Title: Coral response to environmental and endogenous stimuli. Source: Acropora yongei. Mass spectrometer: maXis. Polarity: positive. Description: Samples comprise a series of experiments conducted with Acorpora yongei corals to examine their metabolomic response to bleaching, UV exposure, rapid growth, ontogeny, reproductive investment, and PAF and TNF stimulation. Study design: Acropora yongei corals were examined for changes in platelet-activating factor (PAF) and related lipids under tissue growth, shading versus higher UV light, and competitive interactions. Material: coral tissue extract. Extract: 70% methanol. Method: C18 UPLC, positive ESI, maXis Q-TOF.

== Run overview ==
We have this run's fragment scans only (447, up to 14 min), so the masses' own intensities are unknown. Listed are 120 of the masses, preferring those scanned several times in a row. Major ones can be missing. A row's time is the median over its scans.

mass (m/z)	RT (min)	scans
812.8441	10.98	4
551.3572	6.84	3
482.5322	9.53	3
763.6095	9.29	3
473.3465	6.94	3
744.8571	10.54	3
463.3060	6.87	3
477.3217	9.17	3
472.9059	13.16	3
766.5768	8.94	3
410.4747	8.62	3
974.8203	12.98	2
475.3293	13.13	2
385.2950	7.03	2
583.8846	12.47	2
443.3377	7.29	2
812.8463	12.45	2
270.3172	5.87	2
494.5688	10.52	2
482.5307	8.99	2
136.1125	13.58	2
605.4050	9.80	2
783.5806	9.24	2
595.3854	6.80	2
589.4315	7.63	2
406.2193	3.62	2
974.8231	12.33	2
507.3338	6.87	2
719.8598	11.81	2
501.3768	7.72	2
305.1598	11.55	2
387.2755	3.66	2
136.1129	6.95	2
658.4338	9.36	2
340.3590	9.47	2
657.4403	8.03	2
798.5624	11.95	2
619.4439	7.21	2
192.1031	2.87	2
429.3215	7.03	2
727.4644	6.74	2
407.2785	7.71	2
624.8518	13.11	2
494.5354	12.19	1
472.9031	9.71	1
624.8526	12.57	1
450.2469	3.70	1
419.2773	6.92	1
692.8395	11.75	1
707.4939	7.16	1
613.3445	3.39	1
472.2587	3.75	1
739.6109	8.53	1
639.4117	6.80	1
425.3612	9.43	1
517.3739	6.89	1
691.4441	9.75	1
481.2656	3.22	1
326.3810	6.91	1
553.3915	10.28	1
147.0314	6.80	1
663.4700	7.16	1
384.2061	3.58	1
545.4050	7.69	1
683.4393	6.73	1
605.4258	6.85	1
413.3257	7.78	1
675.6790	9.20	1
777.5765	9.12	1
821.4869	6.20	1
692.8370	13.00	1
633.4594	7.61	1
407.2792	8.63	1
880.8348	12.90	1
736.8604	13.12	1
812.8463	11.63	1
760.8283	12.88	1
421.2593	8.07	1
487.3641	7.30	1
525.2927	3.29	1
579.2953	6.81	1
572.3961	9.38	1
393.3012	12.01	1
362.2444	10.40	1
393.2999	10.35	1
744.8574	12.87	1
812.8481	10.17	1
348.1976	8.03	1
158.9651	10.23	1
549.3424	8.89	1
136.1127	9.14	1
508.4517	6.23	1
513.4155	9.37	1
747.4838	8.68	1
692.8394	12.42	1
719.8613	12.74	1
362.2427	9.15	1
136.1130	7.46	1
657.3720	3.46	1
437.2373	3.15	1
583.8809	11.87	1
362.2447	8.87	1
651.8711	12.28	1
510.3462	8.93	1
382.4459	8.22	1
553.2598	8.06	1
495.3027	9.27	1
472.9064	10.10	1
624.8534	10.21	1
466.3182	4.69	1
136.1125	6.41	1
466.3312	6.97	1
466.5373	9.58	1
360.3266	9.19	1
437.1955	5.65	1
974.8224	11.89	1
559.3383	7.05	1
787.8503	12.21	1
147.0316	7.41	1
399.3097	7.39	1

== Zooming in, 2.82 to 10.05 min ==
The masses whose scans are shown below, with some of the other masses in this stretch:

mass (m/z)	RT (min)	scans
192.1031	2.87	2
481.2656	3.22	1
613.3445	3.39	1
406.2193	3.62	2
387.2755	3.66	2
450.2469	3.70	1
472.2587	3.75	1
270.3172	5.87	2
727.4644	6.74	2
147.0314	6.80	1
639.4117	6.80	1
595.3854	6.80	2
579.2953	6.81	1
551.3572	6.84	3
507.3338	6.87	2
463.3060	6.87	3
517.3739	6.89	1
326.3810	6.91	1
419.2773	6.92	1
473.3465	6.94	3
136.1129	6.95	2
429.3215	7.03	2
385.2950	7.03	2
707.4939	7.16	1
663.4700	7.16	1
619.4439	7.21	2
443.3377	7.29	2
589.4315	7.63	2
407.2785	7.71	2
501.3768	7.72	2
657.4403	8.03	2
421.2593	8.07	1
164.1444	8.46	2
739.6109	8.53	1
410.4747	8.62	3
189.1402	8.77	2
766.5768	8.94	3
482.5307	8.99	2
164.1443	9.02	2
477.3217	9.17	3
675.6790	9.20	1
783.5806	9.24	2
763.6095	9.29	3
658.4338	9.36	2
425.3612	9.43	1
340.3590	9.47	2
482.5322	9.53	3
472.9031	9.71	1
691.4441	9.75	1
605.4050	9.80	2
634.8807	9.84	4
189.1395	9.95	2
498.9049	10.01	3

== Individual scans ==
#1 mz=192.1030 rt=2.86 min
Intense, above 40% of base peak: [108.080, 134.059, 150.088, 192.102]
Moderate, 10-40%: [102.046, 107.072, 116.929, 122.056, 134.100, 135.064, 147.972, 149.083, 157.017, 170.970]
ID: Tentative composition C11H14NO2+. Much of the strong signal is not assigned to this ion.

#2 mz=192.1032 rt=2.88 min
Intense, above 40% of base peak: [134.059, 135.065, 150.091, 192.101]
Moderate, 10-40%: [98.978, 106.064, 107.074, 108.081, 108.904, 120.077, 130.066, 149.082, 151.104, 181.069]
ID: Tentative composition C11H14NO2+. Estimated probability 0.86.
Peak assignments: m/z 106.064 C7H8N+ (C4H6O2 lost); m/z 108.081 C7H10N+ (C4H4O2 lost); m/z 130.066 C9H8N+ (C2H6O2 lost); m/z 134.059 C8H8NO+ (C3H6O lost); m/z 150.091 C9H12NO+ (C2H2O lost); m/z 192.101 C11H14NO2+ (precursor)

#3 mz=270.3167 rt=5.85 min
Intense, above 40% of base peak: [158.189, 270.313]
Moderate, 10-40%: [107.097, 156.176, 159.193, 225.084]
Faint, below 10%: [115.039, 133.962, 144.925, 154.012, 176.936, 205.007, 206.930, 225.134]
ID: Tentative composition C18H40N+. Estimated probability 0.70.
Peak assignments: m/z 156.176 C10H22N+; m/z 158.189 C10H24N+; m/z 270.313 C18H40N+ (precursor)

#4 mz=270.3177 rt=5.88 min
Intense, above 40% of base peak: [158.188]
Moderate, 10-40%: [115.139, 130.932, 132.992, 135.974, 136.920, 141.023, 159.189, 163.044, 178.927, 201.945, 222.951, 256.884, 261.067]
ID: Tentative composition C18H40N+. A better scan would help confirm this. Much of the strong signal is not assigned to this ion.

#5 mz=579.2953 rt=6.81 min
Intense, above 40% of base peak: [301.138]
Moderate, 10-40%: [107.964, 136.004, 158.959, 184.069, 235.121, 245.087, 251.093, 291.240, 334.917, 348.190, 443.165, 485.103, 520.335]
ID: Tentative composition C32H44NaO8+. This ion alone may not settle the call. Estimated probability 0.65.
Peak assignments: m/z 251.093 C13H15O5+; m/z 301.138 C16H22NaO4+

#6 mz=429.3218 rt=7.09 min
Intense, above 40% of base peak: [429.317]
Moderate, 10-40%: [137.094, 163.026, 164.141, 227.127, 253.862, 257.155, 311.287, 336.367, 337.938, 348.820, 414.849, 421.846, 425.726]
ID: Tentative composition C24H45O6+. This ion alone may not settle the call. Much of the strong signal is not assigned to this ion.

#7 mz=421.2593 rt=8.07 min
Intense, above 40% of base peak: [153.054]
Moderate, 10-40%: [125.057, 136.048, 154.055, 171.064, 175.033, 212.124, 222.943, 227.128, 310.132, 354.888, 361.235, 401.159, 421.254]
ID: Tentative composition C24H37O6+. Estimated probability 0.57.
Peak assignments: m/z 153.054 C8H9O3+; m/z 171.064 C8H11O4+; m/z 227.128 C12H19O4+; m/z 361.235 C22H33O4+ (C2H4O2 lost); m/z 421.254 C24H37O6+ (precursor)

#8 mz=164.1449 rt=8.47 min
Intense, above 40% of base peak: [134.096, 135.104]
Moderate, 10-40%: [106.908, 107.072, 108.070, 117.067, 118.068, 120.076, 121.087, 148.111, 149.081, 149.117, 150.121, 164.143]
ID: C11H18N+; most likely C11H17N as [M+H]+. No structure assigned. Estimated probability 0.79.
Peak assignments: m/z 134.096 C9H12N+ (C2H6 lost); m/z 148.111 C10H14N+ (CH4 lost); m/z 164.143 C11H18N+ (precursor)

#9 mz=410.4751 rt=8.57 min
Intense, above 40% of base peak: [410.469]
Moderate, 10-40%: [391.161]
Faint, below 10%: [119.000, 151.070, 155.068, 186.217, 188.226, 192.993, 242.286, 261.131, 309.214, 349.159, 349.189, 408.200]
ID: Tentative composition C28H60N+. A better scan would help confirm this.

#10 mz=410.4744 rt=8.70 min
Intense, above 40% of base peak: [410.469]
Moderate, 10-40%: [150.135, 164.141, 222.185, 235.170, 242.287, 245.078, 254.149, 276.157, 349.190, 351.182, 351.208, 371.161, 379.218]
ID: Tentative composition C28H60N+. A better scan would help confirm this. Much of the strong signal is not assigned to this ion.

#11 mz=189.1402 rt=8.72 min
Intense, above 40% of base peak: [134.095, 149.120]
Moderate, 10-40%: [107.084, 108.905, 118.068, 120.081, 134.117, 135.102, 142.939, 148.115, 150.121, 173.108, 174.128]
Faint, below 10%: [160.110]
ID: C12H17N2+; most likely C12H16N2 as [M+H]+. No structure assigned. Estimated probability 0.81.
Peak assignments: m/z 107.084 C8H11+ (C4H6N2 lost); m/z 120.081 C8H10N+ (C4H7N lost); m/z 134.095 C9H12N+ (C3H5N lost); m/z 173.108 C11H13N2+ (CH4 lost)

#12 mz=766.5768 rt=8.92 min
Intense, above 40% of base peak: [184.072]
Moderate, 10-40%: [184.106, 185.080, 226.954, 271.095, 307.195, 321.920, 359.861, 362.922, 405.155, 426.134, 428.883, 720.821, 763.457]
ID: Tentative composition C44H81NO7P+. Estimated probability 0.75.
Peak assignments: m/z 184.072 C5H15NO4P+; m/z 185.080 C9H13O4+

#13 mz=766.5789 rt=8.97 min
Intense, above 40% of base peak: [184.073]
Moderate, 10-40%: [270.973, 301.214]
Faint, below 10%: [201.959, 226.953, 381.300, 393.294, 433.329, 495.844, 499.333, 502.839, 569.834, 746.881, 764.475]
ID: Tentative composition C44H81NO7P+. Estimated probability 0.75.
Peak assignments: m/z 184.073 C5H15NO4P+; m/z 301.214 C20H29O2+; m/z 381.300 C23H41O4+; m/z 433.329 C27H45O4+

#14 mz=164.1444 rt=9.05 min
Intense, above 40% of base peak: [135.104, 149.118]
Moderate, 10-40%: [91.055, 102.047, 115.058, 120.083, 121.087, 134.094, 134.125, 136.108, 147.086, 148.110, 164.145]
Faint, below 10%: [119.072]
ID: C11H18N+; most likely C11H17N as [M+H]+. No structure assigned. A better scan would help confirm this. Estimated probability 0.80.
Peak assignments: m/z 91.055 C7H7+ (C4H11N lost); m/z 164.145 C11H18N+ (precursor)

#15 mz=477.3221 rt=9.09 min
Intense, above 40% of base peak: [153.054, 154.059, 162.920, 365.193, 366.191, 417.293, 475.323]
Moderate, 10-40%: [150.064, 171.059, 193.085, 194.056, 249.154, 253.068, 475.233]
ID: C26H46NaO6+; most likely C26H46O6 as [M+Na]+. No structure assigned. A better scan would help confirm this. Estimated probability 0.75.
Peak assignments: m/z 365.193 C18H30NaO6+; m/z 417.293 C24H42NaO4+ (C2H4O2 lost)

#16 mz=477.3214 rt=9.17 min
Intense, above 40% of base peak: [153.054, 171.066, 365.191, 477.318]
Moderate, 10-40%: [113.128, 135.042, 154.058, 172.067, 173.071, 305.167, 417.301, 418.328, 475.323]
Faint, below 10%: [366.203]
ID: C26H46NaO6+; most likely C26H46O6 as [M+Na]+. No structure assigned. A better scan would help confirm this. Estimated probability 0.76.
Peak assignments: m/z 135.042 C6H8NaO2+; m/z 153.054 C8H9O3+; m/z 171.066 C8H11O4+; m/z 365.191 C18H30NaO6+; m/z 477.318 C26H46NaO6+ (precursor)

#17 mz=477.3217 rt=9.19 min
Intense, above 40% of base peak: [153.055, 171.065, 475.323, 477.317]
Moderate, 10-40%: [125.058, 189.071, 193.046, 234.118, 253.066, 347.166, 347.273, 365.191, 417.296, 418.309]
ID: C26H46NaO6+; most likely C26H46O6 as [M+Na]+. No structure assigned. A better scan would help confirm this. Estimated probability 0.74.
Peak assignments: m/z 153.055 C8H9O3+; m/z 193.046 C8H10NaO4+; m/z 365.191 C18H30NaO6+; m/z 417.296 C24H42NaO4+ (C2H4O2 lost); m/z 477.317 C26H46NaO6+ (precursor)

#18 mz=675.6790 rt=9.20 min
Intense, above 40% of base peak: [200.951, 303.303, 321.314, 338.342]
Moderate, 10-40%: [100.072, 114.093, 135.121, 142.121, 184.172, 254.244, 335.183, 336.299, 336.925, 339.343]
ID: Tentative composition C44H87N2O2+. This ion alone may not settle the call.

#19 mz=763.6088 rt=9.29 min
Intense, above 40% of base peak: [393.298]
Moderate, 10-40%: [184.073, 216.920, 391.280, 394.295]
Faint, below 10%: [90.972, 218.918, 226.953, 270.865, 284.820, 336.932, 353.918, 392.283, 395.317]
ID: The ion is C44H84NaO8+. A better scan would help confirm this. Estimated probability 0.97.

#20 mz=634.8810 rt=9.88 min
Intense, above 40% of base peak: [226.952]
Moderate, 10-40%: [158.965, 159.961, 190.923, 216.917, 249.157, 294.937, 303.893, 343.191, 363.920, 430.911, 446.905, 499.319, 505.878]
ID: Reads as salt cluster ion. A better scan would help confirm this. Estimated probability 0.77.

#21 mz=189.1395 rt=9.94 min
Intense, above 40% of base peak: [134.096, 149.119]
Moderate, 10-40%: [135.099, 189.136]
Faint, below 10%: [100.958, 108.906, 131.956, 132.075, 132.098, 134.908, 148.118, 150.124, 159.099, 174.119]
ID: The ion is C12H17N2+. A better scan would help confirm this. Estimated probability 0.96.
Peak assignments: m/z 134.096 C9H12N+ (C3H5N lost); m/z 189.136 C12H17N2+ (precursor)

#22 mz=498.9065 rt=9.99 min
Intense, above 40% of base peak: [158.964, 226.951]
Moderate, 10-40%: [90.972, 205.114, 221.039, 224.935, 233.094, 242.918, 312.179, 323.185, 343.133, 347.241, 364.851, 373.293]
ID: Reads as inorganic or metal-containing ion. A better scan would help confirm this. Estimated probability 0.75.

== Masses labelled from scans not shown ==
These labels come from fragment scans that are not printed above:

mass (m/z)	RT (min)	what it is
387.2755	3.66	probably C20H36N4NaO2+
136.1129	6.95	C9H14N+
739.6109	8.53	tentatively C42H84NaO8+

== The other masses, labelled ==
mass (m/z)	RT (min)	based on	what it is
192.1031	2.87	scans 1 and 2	tentatively C11H14NO2+ (the spectrum may be mixed)
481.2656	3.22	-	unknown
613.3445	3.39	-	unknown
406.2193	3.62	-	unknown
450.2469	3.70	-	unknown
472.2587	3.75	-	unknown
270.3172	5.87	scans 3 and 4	tentatively C18H40N+
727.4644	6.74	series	probably a PEG-type polymer or detergent, in a series 44.026 Da apart in neutral mass
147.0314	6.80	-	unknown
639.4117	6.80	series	probably a PEG-type polymer or detergent, in a series 44.026 Da apart in neutral mass
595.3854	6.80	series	probably a PEG-type polymer or detergent, in a series 44.026 Da apart in neutral mass
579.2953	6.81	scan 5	tentatively C32H44NaO8+
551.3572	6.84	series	probably a PEG-type polymer or detergent, in a series 44.026 Da apart in neutral mass
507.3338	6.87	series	probably a PEG-type polymer or detergent, in a series 44.026 Da apart in neutral mass
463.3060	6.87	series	probably a PEG-type polymer or detergent, in a series 44.026 Da apart in neutral mass
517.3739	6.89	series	probably a PEG-type polymer or detergent, in a series 44.026 Da apart in neutral mass
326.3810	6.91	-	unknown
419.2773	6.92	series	probably a PEG-type polymer or detergent, in a series 44.026 Da apart in neutral mass
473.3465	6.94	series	probably a PEG-type polymer or detergent, in a series 44.026 Da apart in neutral mass
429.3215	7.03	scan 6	tentatively C24H45O6+ (the spectrum may be mixed), in a PEG-type series, so probably a contaminant
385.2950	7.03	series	probably a PEG-type polymer or detergent, in a series 44.026 Da apart in neutral mass
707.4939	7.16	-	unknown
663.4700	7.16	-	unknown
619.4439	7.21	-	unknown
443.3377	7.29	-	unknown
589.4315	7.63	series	probably a PEG-type polymer or detergent, in a series 44.026 Da apart in neutral mass
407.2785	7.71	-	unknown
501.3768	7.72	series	probably a PEG-type polymer or detergent, in a series 44.026 Da apart in neutral mass
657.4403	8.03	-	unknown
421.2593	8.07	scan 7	tentatively C24H37O6+
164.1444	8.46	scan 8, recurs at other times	probably C11H17N [M+H]+ (perhaps background, or a peak's tail)
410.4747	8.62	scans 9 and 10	tentatively C28H60N+
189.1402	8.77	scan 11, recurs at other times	probably C12H16N2 [M+H]+ (perhaps background, or a peak's tail)
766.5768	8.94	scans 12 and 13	tentatively C44H81NO7P+
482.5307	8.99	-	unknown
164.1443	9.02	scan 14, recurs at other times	probably C11H17N [M+H]+ (perhaps background, or a peak's tail)
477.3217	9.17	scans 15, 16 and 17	probably C26H46O6 [M+Na]+
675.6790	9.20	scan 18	tentatively C44H87N2O2+
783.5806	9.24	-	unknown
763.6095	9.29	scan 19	probably C44H84NaO8+
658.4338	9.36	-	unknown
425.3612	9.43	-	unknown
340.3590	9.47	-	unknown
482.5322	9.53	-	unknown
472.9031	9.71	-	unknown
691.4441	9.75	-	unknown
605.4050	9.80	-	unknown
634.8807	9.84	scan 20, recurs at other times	probably a salt cluster ion (perhaps background, or a peak's tail)
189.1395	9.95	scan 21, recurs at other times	probably C12H17N2+ (perhaps background, or a peak's tail)
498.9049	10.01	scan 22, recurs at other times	probably an inorganic or metal-containing ion (perhaps background, or a peak's tail)